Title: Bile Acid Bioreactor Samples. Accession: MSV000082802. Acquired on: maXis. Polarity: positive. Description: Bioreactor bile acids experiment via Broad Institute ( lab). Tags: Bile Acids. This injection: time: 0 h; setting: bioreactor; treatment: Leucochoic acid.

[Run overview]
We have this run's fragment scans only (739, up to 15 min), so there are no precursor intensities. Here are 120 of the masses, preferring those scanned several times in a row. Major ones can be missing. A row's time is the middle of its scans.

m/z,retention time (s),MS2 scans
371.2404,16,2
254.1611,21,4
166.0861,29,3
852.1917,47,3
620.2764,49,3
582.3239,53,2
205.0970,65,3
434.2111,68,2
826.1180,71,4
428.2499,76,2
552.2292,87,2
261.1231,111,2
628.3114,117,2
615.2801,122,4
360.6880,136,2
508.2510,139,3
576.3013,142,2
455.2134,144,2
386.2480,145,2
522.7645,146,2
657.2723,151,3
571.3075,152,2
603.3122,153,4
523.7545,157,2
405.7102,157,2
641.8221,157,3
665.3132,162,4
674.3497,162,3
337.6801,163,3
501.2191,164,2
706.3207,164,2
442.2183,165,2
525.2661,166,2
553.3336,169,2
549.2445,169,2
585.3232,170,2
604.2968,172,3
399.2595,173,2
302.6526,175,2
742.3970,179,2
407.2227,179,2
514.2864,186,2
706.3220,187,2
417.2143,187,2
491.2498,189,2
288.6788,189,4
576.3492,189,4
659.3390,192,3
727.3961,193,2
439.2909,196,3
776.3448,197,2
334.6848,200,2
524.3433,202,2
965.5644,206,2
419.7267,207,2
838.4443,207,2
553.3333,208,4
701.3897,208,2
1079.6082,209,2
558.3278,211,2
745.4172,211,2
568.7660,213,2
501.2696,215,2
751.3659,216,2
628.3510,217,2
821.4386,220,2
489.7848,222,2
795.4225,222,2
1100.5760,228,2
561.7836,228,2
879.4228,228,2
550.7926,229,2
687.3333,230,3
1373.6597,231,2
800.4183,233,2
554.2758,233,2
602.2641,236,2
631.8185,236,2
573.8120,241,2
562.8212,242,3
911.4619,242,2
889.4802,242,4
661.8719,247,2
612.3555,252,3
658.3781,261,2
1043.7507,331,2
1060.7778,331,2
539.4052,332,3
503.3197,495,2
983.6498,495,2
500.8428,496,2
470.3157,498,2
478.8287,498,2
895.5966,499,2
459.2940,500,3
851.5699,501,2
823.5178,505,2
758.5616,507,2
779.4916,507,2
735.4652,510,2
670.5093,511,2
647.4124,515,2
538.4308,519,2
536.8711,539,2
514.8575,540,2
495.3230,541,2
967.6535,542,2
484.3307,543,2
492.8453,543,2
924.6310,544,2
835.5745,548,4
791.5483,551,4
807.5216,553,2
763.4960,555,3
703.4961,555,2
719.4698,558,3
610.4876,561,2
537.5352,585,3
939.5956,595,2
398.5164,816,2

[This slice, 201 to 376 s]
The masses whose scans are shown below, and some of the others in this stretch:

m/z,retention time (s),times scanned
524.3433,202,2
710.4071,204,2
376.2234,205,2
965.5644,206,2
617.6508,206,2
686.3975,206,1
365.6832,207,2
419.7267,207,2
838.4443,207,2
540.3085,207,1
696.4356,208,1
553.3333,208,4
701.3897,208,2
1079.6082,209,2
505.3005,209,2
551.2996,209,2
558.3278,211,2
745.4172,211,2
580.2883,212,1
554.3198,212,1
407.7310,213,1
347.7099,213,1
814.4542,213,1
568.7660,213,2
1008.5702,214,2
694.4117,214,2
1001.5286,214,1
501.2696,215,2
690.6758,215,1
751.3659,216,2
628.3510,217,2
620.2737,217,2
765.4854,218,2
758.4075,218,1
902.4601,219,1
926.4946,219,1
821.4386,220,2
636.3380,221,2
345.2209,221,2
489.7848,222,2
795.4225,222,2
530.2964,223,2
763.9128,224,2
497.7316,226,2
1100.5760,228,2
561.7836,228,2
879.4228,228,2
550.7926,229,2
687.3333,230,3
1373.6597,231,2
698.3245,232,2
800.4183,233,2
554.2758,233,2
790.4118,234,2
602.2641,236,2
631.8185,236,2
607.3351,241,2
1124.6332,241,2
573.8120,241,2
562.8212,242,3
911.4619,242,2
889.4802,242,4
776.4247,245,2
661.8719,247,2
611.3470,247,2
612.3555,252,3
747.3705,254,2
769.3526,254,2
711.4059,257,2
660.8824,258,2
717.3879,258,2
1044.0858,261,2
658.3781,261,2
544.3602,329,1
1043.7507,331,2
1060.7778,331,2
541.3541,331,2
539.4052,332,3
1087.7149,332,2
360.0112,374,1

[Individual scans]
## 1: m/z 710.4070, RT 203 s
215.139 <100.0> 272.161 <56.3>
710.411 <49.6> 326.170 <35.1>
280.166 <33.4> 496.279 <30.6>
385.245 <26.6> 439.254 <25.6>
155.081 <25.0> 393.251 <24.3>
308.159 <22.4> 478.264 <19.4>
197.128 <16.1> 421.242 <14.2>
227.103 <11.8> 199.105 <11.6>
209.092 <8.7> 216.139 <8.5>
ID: Tentatively CC(C)CC(NC(=O)C(NC(=O)C1CCCN1C(=O)C(N)CCC(=O)O)C(C)C)C(=O)NCC(=O)N1CCCC1C(=O)NC(C(=O)O)C(C)C or a related isomer (C33H55N7O10, [M+H]+). (p = 0.65). Class: Polypeptides.
Fragment ions:
- m/z 710.411 C33H56N7O10+ (precursor)
- m/z 496.279 C23H38N5O7+
- m/z 280.166 C14H22N3O3+
- m/z 216.139 C14H18NO+
- m/z 215.139 C10H19N2O3+
- m/z 209.092 C10H13N2O3+
- m/z 199.105 C4H15N4O5+
- m/z 197.128 C10H17N2O2+
- m/z 155.081 C7H11N2O2+

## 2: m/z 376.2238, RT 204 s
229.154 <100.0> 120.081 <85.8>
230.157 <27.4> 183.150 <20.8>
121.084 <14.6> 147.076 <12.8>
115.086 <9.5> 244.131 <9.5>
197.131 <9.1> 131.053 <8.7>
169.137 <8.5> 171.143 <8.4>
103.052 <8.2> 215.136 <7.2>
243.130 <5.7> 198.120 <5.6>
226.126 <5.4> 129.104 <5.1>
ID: Ion formula probably C20H30N3O4+. (p = 0.53).
Candidates for C20H29N3O4 [M+H]+, with the chance of each:
- 21% CC(C)C(NC(=O)C1CCN(C(=O)C(N)Cc2ccccc2)CC1)C(=O)O
- 9% Phe-Pro-Ile, CCC(C)C(NC(=O)C1CCCN1C(=O)C(N)Cc1ccccc1)C(=O)O
- 70% none of these
Fragment ions:
- m/z 229.154 C11H21N2O3+
- m/z 183.150 C10H19N2O+
- m/z 147.076 C5H11N2O3+
- m/z 129.104 C6H13N2O+
- m/z 120.081 C8H10N+
- m/z 115.086 C5H11N2O+
- m/z 103.052 C8H7+

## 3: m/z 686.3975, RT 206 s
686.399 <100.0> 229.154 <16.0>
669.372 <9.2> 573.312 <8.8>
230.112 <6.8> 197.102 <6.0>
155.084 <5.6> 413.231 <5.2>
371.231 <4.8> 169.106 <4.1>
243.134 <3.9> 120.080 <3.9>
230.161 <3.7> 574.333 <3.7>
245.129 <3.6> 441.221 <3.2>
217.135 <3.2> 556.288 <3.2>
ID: C33H52N9O7+; most likely C33H51N9O7 as [M+H]+. No structure assigned. (p = 0.74).
Candidates for C33H51N9O7 [M+H]+, with the chance of each:
- 43% CCC(C)C(NC(=O)C1CCCN1C(=O)C(Cc1ccccc1)NC(=O)C1CCCN1C(=O)CNC(=O)C(N)CCCNC(=N)N)C(=O)O
- 4% CC(C)CC(NC(=O)C1CCCN1C(=O)C(Cc1ccccc1)NC(=O)C1CCCN1C(=O)CNC(=O)C(N)CCCNC(=N)N)C(=O)O (in silico)
- 53% none of these
Fragment ions:
- m/z 686.399 C33H52N9O7+ (precursor)
- m/z 669.372 C33H49N8O7+ (NH3 lost)
- m/z 574.333 C28H44N7O6+
- m/z 230.161 C9H20N5O2+
- m/z 217.135 C13H17N2O+
- m/z 155.084 C12H11+
- m/z 120.080 C8H10N+

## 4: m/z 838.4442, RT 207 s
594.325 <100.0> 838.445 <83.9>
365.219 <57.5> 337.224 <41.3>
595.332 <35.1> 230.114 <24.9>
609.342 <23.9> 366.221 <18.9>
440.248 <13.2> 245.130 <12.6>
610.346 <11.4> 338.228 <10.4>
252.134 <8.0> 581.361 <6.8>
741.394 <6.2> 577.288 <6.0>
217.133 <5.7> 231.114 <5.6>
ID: Tentatively CCC(C)C(NC(=O)C1CCCN1C(=O)CNC(=O)C1CCCN1C(=O)C(Cc1ccccc1)NC(=O)C1CCCN1)C(=O)N1CCCC1C(=O)NC(CC(N)=O)C(=O)O or a related isomer (C41H59N9O10, [M+H]+). (p = 0.51). Class: Peptidomimetics.
Fragment ions:
- m/z 838.445 C41H60N9O10+ (precursor)
- m/z 741.394 C36H53N8O9+ (C5H7NO lost)
- m/z 217.133 C13H17N2O+

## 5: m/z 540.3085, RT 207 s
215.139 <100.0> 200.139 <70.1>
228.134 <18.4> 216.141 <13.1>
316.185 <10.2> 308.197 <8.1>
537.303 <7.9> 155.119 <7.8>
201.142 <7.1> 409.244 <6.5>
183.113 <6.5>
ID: Ranked ion formulas (unconfirmed): C30H42N3O6+ 0.19; C27H46N3O6S+ 0.14.

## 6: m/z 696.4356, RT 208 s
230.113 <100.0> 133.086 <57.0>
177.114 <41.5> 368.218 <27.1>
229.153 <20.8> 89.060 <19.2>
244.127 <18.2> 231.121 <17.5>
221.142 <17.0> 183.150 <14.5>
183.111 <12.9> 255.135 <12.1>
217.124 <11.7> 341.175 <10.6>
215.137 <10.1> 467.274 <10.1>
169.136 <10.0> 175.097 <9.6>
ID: Tentatively HO-PEG15-OH, OCCOCCOCCOCCOCCOCCOCCOCCOCCOCCOCCOCCOCCOCCOCCO (C30H62O16, [M+NH4]+). (p = 0.67). Class: Organooxygen compounds. A better scan would help confirm this.
Candidates for C30H62O16 [M+NH4]+, with the chance of each:
- 67% HO-PEG15-OH, OCCOCCOCCOCCOCCOCCOCCOCCOCCOCCOCCOCCOCCOCCOCCO
- 33% none of these
Fragment ions:
- m/z 341.175 C21H25O4+
- m/z 255.135 C17H19O2+
- m/z 231.121 C11H19O5+
- m/z 217.124 C14H17O2+
- m/z 177.114 C8H17O4+
- m/z 175.097 C8H15O4+
- m/z 133.086 C6H13O3+
- m/z 89.060 C4H9O2+

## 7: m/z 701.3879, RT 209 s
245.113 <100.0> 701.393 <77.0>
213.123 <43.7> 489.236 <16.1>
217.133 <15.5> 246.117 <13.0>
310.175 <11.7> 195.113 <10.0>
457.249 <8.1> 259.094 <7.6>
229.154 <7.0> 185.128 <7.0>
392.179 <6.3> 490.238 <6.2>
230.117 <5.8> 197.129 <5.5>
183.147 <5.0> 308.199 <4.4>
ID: Elutes with scan 6, and together they fit one molecule, C30H62O16, as [M+NH4]+ there and [M+Na]+ here. Tentatively HO-PEG15-OH, OCCOCCOCCOCCOCCOCCOCCOCCOCCOCCOCCOCCOCCOCCOCCO (C30H62O16, [M+Na]+). (p = 0.65) Class: Organooxygen compounds. This ion alone may not settle the call.

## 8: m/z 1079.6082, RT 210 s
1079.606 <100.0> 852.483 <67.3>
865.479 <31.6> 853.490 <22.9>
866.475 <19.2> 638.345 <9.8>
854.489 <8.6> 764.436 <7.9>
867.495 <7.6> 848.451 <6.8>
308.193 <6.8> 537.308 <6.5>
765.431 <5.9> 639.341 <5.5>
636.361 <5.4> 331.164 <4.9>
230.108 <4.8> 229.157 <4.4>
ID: Tentatively CCC(C)C(NC(=O)C(N)CC(N)=O)C(=O)N1CCCC1C(=O)N1CCCC1C(=O)NC(CC(C)C)C(=O)NC(C(=O)NC(CCC(N)=O)C(=O)NC(C(=O)N1CCCC1C(=O)NC(C(=O)O)C(C)C)C(C)O)C(C)O or a related isomer (C49H82N12O15, [M+H]+). (p = 0.50). Class: Polypeptides.
Candidates for C49H82N12O15 [M+H]+, with the chance of each:
- 34% CCC(C)C(NC(=O)C(N)CC(N)=O)C(=O)N1CCCC1C(=O)N1CCCC1C(=O)NC(CC(C)C)C(=O)NC(C(=O)NC(CCC(N)=O)C(=O)NC(C(=O)N1CCCC1C(=O)NC(C(=O)O)C(C)C)C(C)O)C(C)O
- 3% CC(C)CC(NC(=O)C1CCCN1C(=O)C1CCCN1C(=O)C(CC(C)C)NC(=O)C(N)CC(N)=O)C(=O)NC(C(=O)NC(CCC(N)=O)C(=O)NC(C(=O)N1CCCC1C(=O)NC(C(=O)O)C(C)C)C(C)O)C(C)O (in silico)
- 63% none of these
Fragment ions:
- m/z 1079.606 C49H83N12O15+ (precursor)
- m/z 229.157 C16H21O+

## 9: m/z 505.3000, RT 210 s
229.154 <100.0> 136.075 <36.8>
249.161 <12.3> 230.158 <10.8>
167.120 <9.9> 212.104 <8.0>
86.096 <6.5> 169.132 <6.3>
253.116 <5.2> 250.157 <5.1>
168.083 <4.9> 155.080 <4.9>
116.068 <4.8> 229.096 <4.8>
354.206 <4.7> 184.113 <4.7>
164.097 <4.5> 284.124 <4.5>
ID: Tentatively CCC(C)C(NC(=O)C1CCCN1C(=O)C(NC(=O)C(N)Cc1ccc(O)cc1)C(C)CC)C(=O)O or a related isomer (C26H40N4O6, [M+H]+). A better scan would help confirm this. (p = 0.52).
Candidates for C26H40N4O6 [M+H]+, with the chance of each:
- 34% CCC(C)C(NC(=O)C1CCCN1C(=O)C(NC(=O)C(N)Cc1ccc(O)cc1)C(C)CC)C(=O)O
- 3% CCC(C)C(NC(=O)C1CCCN1C(=O)C(CC(C)C)NC(=O)C(N)Cc1ccc(O)cc1)C(=O)O (in silico)
- 63% none of these
Fragment ions:
- m/z 284.124 C12H18N3O5+
- m/z 229.154 C11H21N2O3+
- m/z 184.113 C13H14N+
- m/z 169.132 C9H17N2O+
- m/z 167.120 C9H15N2O+
- m/z 155.080 C7H11N2O2+
- m/z 136.075 C8H10NO+
- m/z 86.096 C5H12N+

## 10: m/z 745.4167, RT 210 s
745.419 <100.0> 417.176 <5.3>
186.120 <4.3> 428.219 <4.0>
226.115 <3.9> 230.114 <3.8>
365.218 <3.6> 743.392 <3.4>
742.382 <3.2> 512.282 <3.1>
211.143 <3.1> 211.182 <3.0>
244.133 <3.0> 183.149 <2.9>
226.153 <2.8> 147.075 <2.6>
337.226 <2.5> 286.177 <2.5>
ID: Ion formula probably C32H66NaO17+. This ion alone may not settle the call.

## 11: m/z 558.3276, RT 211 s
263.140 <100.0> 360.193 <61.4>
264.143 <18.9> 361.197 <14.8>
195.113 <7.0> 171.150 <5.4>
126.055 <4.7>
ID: Likely CC(C)C(N)C(=O)NC(C(=O)N1CCCC1C(=O)N1CCCC1C(=O)NC(Cc1ccccc1)C(=O)O)C(C)C or a close isomer (C29H43N5O6, [M+H]+). (p = 0.78). Class: Polypeptides.
Fragment ions:
- m/z 360.193 C19H26N3O4+
- m/z 195.113 C10H15N2O2+
- m/z 171.150 C9H19N2O+
- m/z 126.055 C6H8NO2+

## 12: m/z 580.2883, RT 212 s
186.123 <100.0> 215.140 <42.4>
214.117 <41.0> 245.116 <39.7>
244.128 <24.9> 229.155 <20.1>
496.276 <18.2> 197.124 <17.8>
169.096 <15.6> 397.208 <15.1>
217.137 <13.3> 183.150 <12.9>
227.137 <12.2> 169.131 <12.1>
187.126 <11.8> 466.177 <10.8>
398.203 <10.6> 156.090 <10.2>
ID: Unassigned.

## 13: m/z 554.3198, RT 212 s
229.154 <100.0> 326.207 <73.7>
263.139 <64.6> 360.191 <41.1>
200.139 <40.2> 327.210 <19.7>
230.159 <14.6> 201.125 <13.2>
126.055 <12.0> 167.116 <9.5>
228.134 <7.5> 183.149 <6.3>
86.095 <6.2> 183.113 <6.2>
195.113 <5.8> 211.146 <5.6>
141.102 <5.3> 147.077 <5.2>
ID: Ion formula probably C26H44N5O8+. (p = 0.54).
Fragment ions:
- m/z 263.139 C14H19N2O3+
- m/z 229.154 C11H21N2O3+
- m/z 228.134 C10H18N3O3+
- m/z 201.125 C9H17N2O3+
- m/z 200.139 C9H18N3O2+
- m/z 195.113 C10H15N2O2+
- m/z 183.149 C10H19N2O+
- m/z 183.113 C9H15N2O2+
- m/z 147.077 C5H11N2O3+
- m/z 141.102 C7H13N2O+
- m/z 126.055 C6H8NO2+
- m/z 86.095 C5H12N+

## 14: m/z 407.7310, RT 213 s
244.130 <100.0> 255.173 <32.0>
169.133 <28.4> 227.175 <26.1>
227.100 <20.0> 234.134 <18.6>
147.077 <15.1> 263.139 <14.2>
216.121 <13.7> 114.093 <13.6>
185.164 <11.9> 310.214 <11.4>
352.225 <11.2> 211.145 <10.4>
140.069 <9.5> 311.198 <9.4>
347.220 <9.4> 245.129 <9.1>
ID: Unknown.

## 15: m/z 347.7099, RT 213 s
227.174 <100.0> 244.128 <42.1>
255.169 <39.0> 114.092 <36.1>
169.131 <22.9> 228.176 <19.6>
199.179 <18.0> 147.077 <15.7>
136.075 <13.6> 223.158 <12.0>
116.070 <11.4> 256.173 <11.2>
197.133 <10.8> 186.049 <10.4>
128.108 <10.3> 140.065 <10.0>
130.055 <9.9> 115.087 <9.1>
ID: Small ions: 116.070 C5H10NO2+, 115.087 C5H11N2O+.

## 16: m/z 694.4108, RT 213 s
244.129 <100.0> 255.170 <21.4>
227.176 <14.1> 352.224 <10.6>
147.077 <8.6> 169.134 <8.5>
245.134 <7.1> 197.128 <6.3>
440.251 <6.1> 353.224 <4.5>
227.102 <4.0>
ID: C33H56N7O9+; most likely C33H55N7O9 as [M+H]+. No structure assigned. (p = 0.75).
Fragment ions:
- m/z 255.170 C13H23N2O3+
- m/z 227.176 C12H23N2O2+
- m/z 197.128 C10H17N2O2+
- m/z 169.134 C9H17N2O+
- m/z 147.077 C5H11N2O3+

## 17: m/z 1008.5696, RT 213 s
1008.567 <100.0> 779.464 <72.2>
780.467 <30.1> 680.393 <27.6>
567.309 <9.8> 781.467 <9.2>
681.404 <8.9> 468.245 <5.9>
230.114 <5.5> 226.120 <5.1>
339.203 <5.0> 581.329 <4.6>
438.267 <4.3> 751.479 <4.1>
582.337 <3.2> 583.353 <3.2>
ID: Tentatively CCC(C)C(NC(=O)C(CCC(=O)O)NC(=O)C(CC(C)C)NC(=O)C(CCC(N)=O)NC(=O)C1CCCN1C(=O)C(N)C(C)C)C(=O)NC(C(=O)N1CCCC1C(=O)NC(CC(N)=O)C(=O)O)C(C)C or a related isomer (C46H77N11O14, [M+H]+). (p = 0.61)

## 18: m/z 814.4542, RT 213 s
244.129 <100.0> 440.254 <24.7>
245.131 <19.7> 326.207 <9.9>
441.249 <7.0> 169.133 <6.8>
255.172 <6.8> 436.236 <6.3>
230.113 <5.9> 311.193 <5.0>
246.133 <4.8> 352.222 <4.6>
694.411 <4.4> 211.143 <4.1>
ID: C37H64N7O13+; most likely C37H63N7O13 as [M+H]+. No structure assigned. (p = 0.75).
Fragment ions:
- m/z 211.143 C11H19N2O2+
- m/z 169.133 C9H17N2O+

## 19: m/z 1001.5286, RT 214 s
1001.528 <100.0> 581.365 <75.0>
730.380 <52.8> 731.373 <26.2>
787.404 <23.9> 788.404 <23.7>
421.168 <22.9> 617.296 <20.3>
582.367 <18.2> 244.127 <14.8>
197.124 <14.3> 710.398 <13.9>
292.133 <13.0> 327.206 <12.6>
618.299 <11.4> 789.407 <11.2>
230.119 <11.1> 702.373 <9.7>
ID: Ion formula probably C47H73N10O14+. (p = 0.57).
Candidates for C47H72N10O14 [M+H]+, with the chance of each:
- 21% CC(C)CC(NC(=O)C(NC(=O)C1CCCN1C(=O)C(CCC(=O)O)NC(=O)C(CCC(N)=O)NC(=O)C(N)Cc1ccc(O)cc1)C(C)C)C(=O)NCC(=O)N1CCCC1C(=O)NC(C(=O)O)C(C)C
- 79% none of these

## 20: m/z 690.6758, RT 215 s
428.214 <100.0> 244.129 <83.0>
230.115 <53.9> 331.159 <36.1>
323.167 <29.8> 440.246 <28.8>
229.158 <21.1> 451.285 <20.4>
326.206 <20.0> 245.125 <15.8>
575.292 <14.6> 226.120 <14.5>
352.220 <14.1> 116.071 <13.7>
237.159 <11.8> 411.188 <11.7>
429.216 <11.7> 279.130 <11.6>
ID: Small ions: 116.071 C5H10NO2+.

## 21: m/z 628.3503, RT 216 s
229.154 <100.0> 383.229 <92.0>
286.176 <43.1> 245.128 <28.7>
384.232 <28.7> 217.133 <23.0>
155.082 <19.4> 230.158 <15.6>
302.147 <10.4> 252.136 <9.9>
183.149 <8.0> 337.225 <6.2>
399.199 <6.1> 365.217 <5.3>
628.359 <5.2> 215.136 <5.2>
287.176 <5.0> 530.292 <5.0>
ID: Ion formula probably C32H47N6O7+. The selected precursor is its M+1 isotope peak. (p = 0.68)

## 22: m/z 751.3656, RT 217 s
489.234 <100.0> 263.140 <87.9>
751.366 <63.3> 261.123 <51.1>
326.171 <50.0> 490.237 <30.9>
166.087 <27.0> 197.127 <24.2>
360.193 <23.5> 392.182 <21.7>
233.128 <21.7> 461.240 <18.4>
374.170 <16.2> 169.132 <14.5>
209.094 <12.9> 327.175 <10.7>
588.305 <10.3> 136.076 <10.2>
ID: Likely CC(C)C(NC(=O)C1CCCN1C(=O)C(N)Cc1ccc(O)cc1)C(=O)NC(CCC(=O)O)C(=O)N1CCCC1C(=O)NC(Cc1ccccc1)C(=O)O or a close isomer (C38H50N6O10, [M+H]+). (p = 0.77). Class: Carboxylic acids and derivatives.
Fragment ions:
- m/z 751.366 C38H51N6O10+ (precursor)
- m/z 263.140 C14H19N2O3+
- m/z 261.123 C14H17N2O3+
- m/z 233.128 C13H17N2O2+
- m/z 197.127 C10H17N2O2+
- m/z 166.087 C9H12NO2+
- m/z 136.076 C8H10NO+

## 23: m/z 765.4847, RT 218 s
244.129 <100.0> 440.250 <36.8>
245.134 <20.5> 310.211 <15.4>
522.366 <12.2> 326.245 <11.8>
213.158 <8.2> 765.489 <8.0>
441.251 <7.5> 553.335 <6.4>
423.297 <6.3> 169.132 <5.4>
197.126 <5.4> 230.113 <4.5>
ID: C37H65N8O9+; most likely C37H64N8O9 as [M+H]+. No structure assigned. (p = 0.91).
Fragment ions:
- m/z 765.489 C37H65N8O9+ (precursor)
- m/z 169.132 C9H17N2O+

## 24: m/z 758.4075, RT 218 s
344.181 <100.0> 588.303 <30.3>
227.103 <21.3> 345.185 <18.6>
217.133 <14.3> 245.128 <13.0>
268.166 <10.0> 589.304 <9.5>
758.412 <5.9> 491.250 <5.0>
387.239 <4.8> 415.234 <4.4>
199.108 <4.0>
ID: C37H56N7O10+; most likely C37H55N7O10 as [M+H]+. No structure assigned. (p = 0.88). Class: Carboxylic acids and derivatives.
Candidates for C37H55N7O10 [M+H]+, with the chance of each:
- 22% CC(NC(=O)C(N)C(C)C)C(=O)N1CCCC1C(=O)NC(Cc1ccccc1)C(=O)N1CCCC1C(=O)NC(CCC(=O)O)C(=O)NC(C(=O)O)C(C)C (in silico)
- 78% none of these
Fragment ions:
- m/z 758.412 C37H56N7O10+ (precursor)
- m/z 268.166 C13H22N3O3+
- m/z 245.128 C14H17N2O2+
- m/z 217.133 C13H17N2O+
- m/z 199.108 C9H15N2O3+

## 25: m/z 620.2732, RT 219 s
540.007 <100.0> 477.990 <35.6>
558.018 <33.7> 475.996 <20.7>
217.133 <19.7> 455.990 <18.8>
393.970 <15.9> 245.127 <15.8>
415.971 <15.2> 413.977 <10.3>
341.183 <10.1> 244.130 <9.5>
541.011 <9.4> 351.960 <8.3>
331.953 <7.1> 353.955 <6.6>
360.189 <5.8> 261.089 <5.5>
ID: The ion is C29H42N5O8S+. A better scan would help confirm this. Some main peaks are unassigned, so the spectrum may be mixed.

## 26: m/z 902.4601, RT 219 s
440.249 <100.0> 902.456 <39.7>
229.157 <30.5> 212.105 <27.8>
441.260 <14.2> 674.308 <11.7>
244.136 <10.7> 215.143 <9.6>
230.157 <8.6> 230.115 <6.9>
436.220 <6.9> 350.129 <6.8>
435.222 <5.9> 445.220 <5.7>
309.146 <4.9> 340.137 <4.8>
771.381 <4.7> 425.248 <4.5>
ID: C42H64N9O13+; most likely C42H63N9O13 as [M+H]+. No structure assigned. A better scan would help confirm this. (p = 0.90).
Candidates for C42H63N9O13 [M+H]+, with the chance of each:
- 22% CCC(C)C(NC(=O)C1CCCN1C(=O)C(CC(N)=O)NC(=O)C1CCCN1C(=O)C(NC(=O)C(CC(=O)O)NC(=O)C(CO)NC(=O)C(N)Cc1ccccc1)C(C)CC)C(=O)O
- 78% none of these
Fragment ions:
- m/z 902.456 C42H64N9O13+ (precursor)
- m/z 215.143 C15H19O+

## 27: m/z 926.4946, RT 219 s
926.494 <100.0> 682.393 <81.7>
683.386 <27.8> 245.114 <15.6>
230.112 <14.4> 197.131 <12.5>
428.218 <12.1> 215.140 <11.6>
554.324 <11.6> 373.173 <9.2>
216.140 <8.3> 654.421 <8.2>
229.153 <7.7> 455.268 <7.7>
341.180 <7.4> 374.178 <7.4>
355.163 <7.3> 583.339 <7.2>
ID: C45H68N9O12+; most likely C45H67N9O12 as [M+H]+. No structure assigned. A better scan would help confirm this. (p = 0.75).
Fragment ions:
- m/z 926.494 C45H68N9O12+ (precursor)
- m/z 216.140 C14H18NO+
- m/z 215.140 C10H19N2O3+
- m/z 197.131 C15H17+

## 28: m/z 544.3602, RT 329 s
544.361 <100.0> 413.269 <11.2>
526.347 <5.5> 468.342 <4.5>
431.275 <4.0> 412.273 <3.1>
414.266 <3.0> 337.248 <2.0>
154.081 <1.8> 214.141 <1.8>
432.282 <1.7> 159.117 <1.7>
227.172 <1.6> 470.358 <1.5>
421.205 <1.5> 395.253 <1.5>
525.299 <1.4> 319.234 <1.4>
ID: The ion is C30H51NNaO6+. (p = 0.99). Class: Steroids and steroid derivatives.
Fragment ions:
- m/z 544.361 C30H51NNaO6+ (precursor)
- m/z 526.347 C30H49NNaO5+ (H2O lost)
- m/z 470.358 C28H49NNaO3+ (C2H2O3 lost)
- m/z 395.253 C24H36NaO3+
- m/z 337.248 C22H34NaO+
- m/z 214.141 C9H21NNaO3+
- m/z 159.117 C12H15+

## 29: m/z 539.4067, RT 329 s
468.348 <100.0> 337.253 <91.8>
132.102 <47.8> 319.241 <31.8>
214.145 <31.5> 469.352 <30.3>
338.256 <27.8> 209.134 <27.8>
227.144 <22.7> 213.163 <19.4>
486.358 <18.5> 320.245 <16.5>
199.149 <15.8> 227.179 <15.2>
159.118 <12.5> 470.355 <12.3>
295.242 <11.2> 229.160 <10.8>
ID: Likely Leucocholic acid, CC(C)CC(NC(=O)CCC(C)C1CCC2C3C(O)CC4CC(O)CCC4(C)C3CC(O)C12C)C(=O)O or a close isomer (C30H51NO6, [M+NH4]+). (p = 0.81). Class: Steroids and steroid derivatives.
Fragment ions:
- m/z 486.358 C30H48NO4+ (2 H2O + NH3 lost)
- m/z 468.348 C30H46NO3+
- m/z 320.245 C16H34NO5+
- m/z 319.241 C19H31N2O2+
- m/z 295.242 C22H31+
- m/z 229.160 C16H21O+
- m/z 227.179 C17H23+
- m/z 227.144 C16H19O+
- m/z 214.145 C11H20NO3+
- m/z 213.163 C16H21+
- m/z 209.134 C16H17+
- m/z 199.149 C15H19+
- m/z 159.118 C12H15+
- m/z 132.102 C6H14NO2+

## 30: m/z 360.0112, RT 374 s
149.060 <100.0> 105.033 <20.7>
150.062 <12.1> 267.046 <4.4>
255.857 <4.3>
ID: Ranked ion formulas (unconfirmed): C15H10N3O4S2+ 0.23.

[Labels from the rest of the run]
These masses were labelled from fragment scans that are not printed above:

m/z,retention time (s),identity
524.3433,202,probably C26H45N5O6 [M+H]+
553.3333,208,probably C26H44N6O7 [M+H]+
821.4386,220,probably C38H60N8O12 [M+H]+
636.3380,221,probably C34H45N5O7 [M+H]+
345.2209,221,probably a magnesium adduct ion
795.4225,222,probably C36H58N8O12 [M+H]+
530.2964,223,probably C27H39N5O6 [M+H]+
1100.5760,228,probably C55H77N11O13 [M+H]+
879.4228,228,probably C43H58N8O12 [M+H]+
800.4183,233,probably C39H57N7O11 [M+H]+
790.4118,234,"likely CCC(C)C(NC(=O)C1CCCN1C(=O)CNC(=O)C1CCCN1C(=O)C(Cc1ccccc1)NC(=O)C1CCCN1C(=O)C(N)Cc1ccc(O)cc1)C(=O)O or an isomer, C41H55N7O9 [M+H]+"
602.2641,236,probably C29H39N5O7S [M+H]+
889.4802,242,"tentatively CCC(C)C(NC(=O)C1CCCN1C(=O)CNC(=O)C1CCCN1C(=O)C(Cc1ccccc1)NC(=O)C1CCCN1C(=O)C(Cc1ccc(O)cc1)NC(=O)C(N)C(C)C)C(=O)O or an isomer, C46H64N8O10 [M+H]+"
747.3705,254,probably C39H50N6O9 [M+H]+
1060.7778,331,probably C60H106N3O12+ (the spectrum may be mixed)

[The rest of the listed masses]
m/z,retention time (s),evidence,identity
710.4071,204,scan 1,"tentatively CC(C)CC(NC(=O)C(NC(=O)C1CCCN1C(=O)C(N)CCC(=O)O)C(C)C)C(=O)NCC(=O)N1CCCC1C(=O)NC(C(=O)O)C(C)C or an isomer, C33H55N7O10 [M+H]+"
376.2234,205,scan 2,tentatively C20H30N3O4+
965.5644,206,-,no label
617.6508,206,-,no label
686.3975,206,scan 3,probably C33H51N9O7 [M+H]+
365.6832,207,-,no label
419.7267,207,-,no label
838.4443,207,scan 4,"tentatively CCC(C)C(NC(=O)C1CCCN1C(=O)CNC(=O)C1CCCN1C(=O)C(Cc1ccccc1)NC(=O)C1CCCN1)C(=O)N1CCCC1C(=O)NC(CC(N)=O)C(=O)O or an isomer, C41H59N9O10 [M+H]+"
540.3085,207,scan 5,no label
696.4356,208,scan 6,"tentatively HO-PEG15-OH, C30H62O16 [M+NH4]+, usually a lab contaminant"
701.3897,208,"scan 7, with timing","probably [M+Na]+ of the molecule that gives 696.4356 (tentatively HO-PEG15-OH), usually a lab contaminant"
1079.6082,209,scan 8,"tentatively CCC(C)C(NC(=O)C(N)CC(N)=O)C(=O)N1CCCC1C(=O)N1CCCC1C(=O)NC(CC(C)C)C(=O)NC(C(=O)NC(CCC(N)=O)C(=O)NC(C(=O)N1CCCC1C(=O)NC(C(=O)O)C(C)C)C(C)O)C(C)O or an isomer, C49H82N12O15 [M+H]+"
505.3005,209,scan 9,"tentatively CCC(C)C(NC(=O)C1CCCN1C(=O)C(NC(=O)C(N)Cc1ccc(O)cc1)C(C)CC)C(=O)O or an isomer, C26H40N4O6 [M+H]+"
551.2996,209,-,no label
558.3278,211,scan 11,"likely CC(C)C(N)C(=O)NC(C(=O)N1CCCC1C(=O)N1CCCC1C(=O)NC(Cc1ccccc1)C(=O)O)C(C)C or an isomer, C29H43N5O6 [M+H]+"
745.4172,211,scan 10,tentatively C32H66NaO17+
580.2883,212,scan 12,no label
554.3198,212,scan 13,tentatively C26H44N5O8+
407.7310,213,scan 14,no label
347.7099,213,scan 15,no label
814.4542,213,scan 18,probably C37H63N7O13 [M+H]+
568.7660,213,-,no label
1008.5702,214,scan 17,"tentatively CCC(C)C(NC(=O)C(CCC(=O)O)NC(=O)C(CC(C)C)NC(=O)C(CCC(N)=O)NC(=O)C1CCCN1C(=O)C(N)C(C)C)C(=O)NC(C(=O)N1CCCC1C(=O)NC(CC(N)=O)C(=O)O)C(C)C or an isomer, C46H77N11O14 [M+H]+"
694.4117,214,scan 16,probably C33H55N7O9 [M+H]+
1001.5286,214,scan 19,tentatively C47H73N10O14+
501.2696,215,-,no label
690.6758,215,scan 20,no label
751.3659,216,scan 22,"likely CC(C)C(NC(=O)C1CCCN1C(=O)C(N)Cc1ccc(O)cc1)C(=O)NC(CCC(=O)O)C(=O)N1CCCC1C(=O)NC(Cc1ccccc1)C(=O)O or an isomer, C38H50N6O10 [M+H]+"
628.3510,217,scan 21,perhaps an isotope peak of C32H47N6O7+
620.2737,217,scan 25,probably C29H42N5O8S+ (the spectrum may be mixed)
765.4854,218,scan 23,probably C37H64N8O9 [M+H]+
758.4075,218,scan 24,probably C37H55N7O10 [M+H]+
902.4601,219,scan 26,probably C42H63N9O13 [M+H]+
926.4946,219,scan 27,probably C45H67N9O12 [M+H]+
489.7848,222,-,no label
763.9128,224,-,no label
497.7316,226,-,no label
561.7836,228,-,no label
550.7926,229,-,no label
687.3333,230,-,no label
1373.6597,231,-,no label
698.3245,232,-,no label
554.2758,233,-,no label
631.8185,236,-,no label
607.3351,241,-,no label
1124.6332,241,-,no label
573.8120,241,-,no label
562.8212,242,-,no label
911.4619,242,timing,probably [M+Na]+ of the molecule that gives 889.4802 (C46H64N8O10)
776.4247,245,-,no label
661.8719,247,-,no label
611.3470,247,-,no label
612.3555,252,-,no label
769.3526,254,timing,probably [M+Na]+ of the molecule that gives 747.3705 (C39H50N6O9)
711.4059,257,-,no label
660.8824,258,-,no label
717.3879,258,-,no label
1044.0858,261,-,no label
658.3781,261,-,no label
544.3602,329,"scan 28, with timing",probably [M+Na]+ of the molecule that gives 539.4052 (likely Leucocholic acid or an isomer)
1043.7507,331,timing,probably [2M+H]+ of the molecule that gives 539.4052 (likely Leucocholic acid or an isomer)
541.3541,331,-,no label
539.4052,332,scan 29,"likely Leucocholic acid or an isomer, C30H51NO6 [M+NH4]+"
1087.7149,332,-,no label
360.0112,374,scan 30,no label

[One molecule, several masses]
- At 208 s, 2 masses probably come from one molecule, tentatively HO-PEG15-OH (C30H62O16), usually a lab contaminant: 696.4356 [M+NH4]+ and 701.3897 [M+Na]+.
- At 242 s, 2 masses probably come from one molecule, tentatively CCC(C)C(NC(=O)C1CCCN1C(=O)CNC(=O)C1CCCN1C(=O)C(Cc1ccccc1)NC(=O)C1CCCN1C(=O)C(Cc1ccc(O)cc1)NC(=O)C(N)C(C)C)C(=O)O or an isomer (C46H64N8O10): 889.4802 [M+H]+ and 911.4619 [M+Na]+.
- At 254 s, 2 masses probably come from one molecule, C39H50N6O9: 747.3705 [M+H]+ and 769.3526 [M+Na]+.
- At 332 s, 3 masses probably come from one molecule, likely Leucocholic acid or an isomer (C30H51NO6): 539.4052 [M+NH4]+, 544.3602 [M+Na]+ and 1043.7507 [2M+H]+.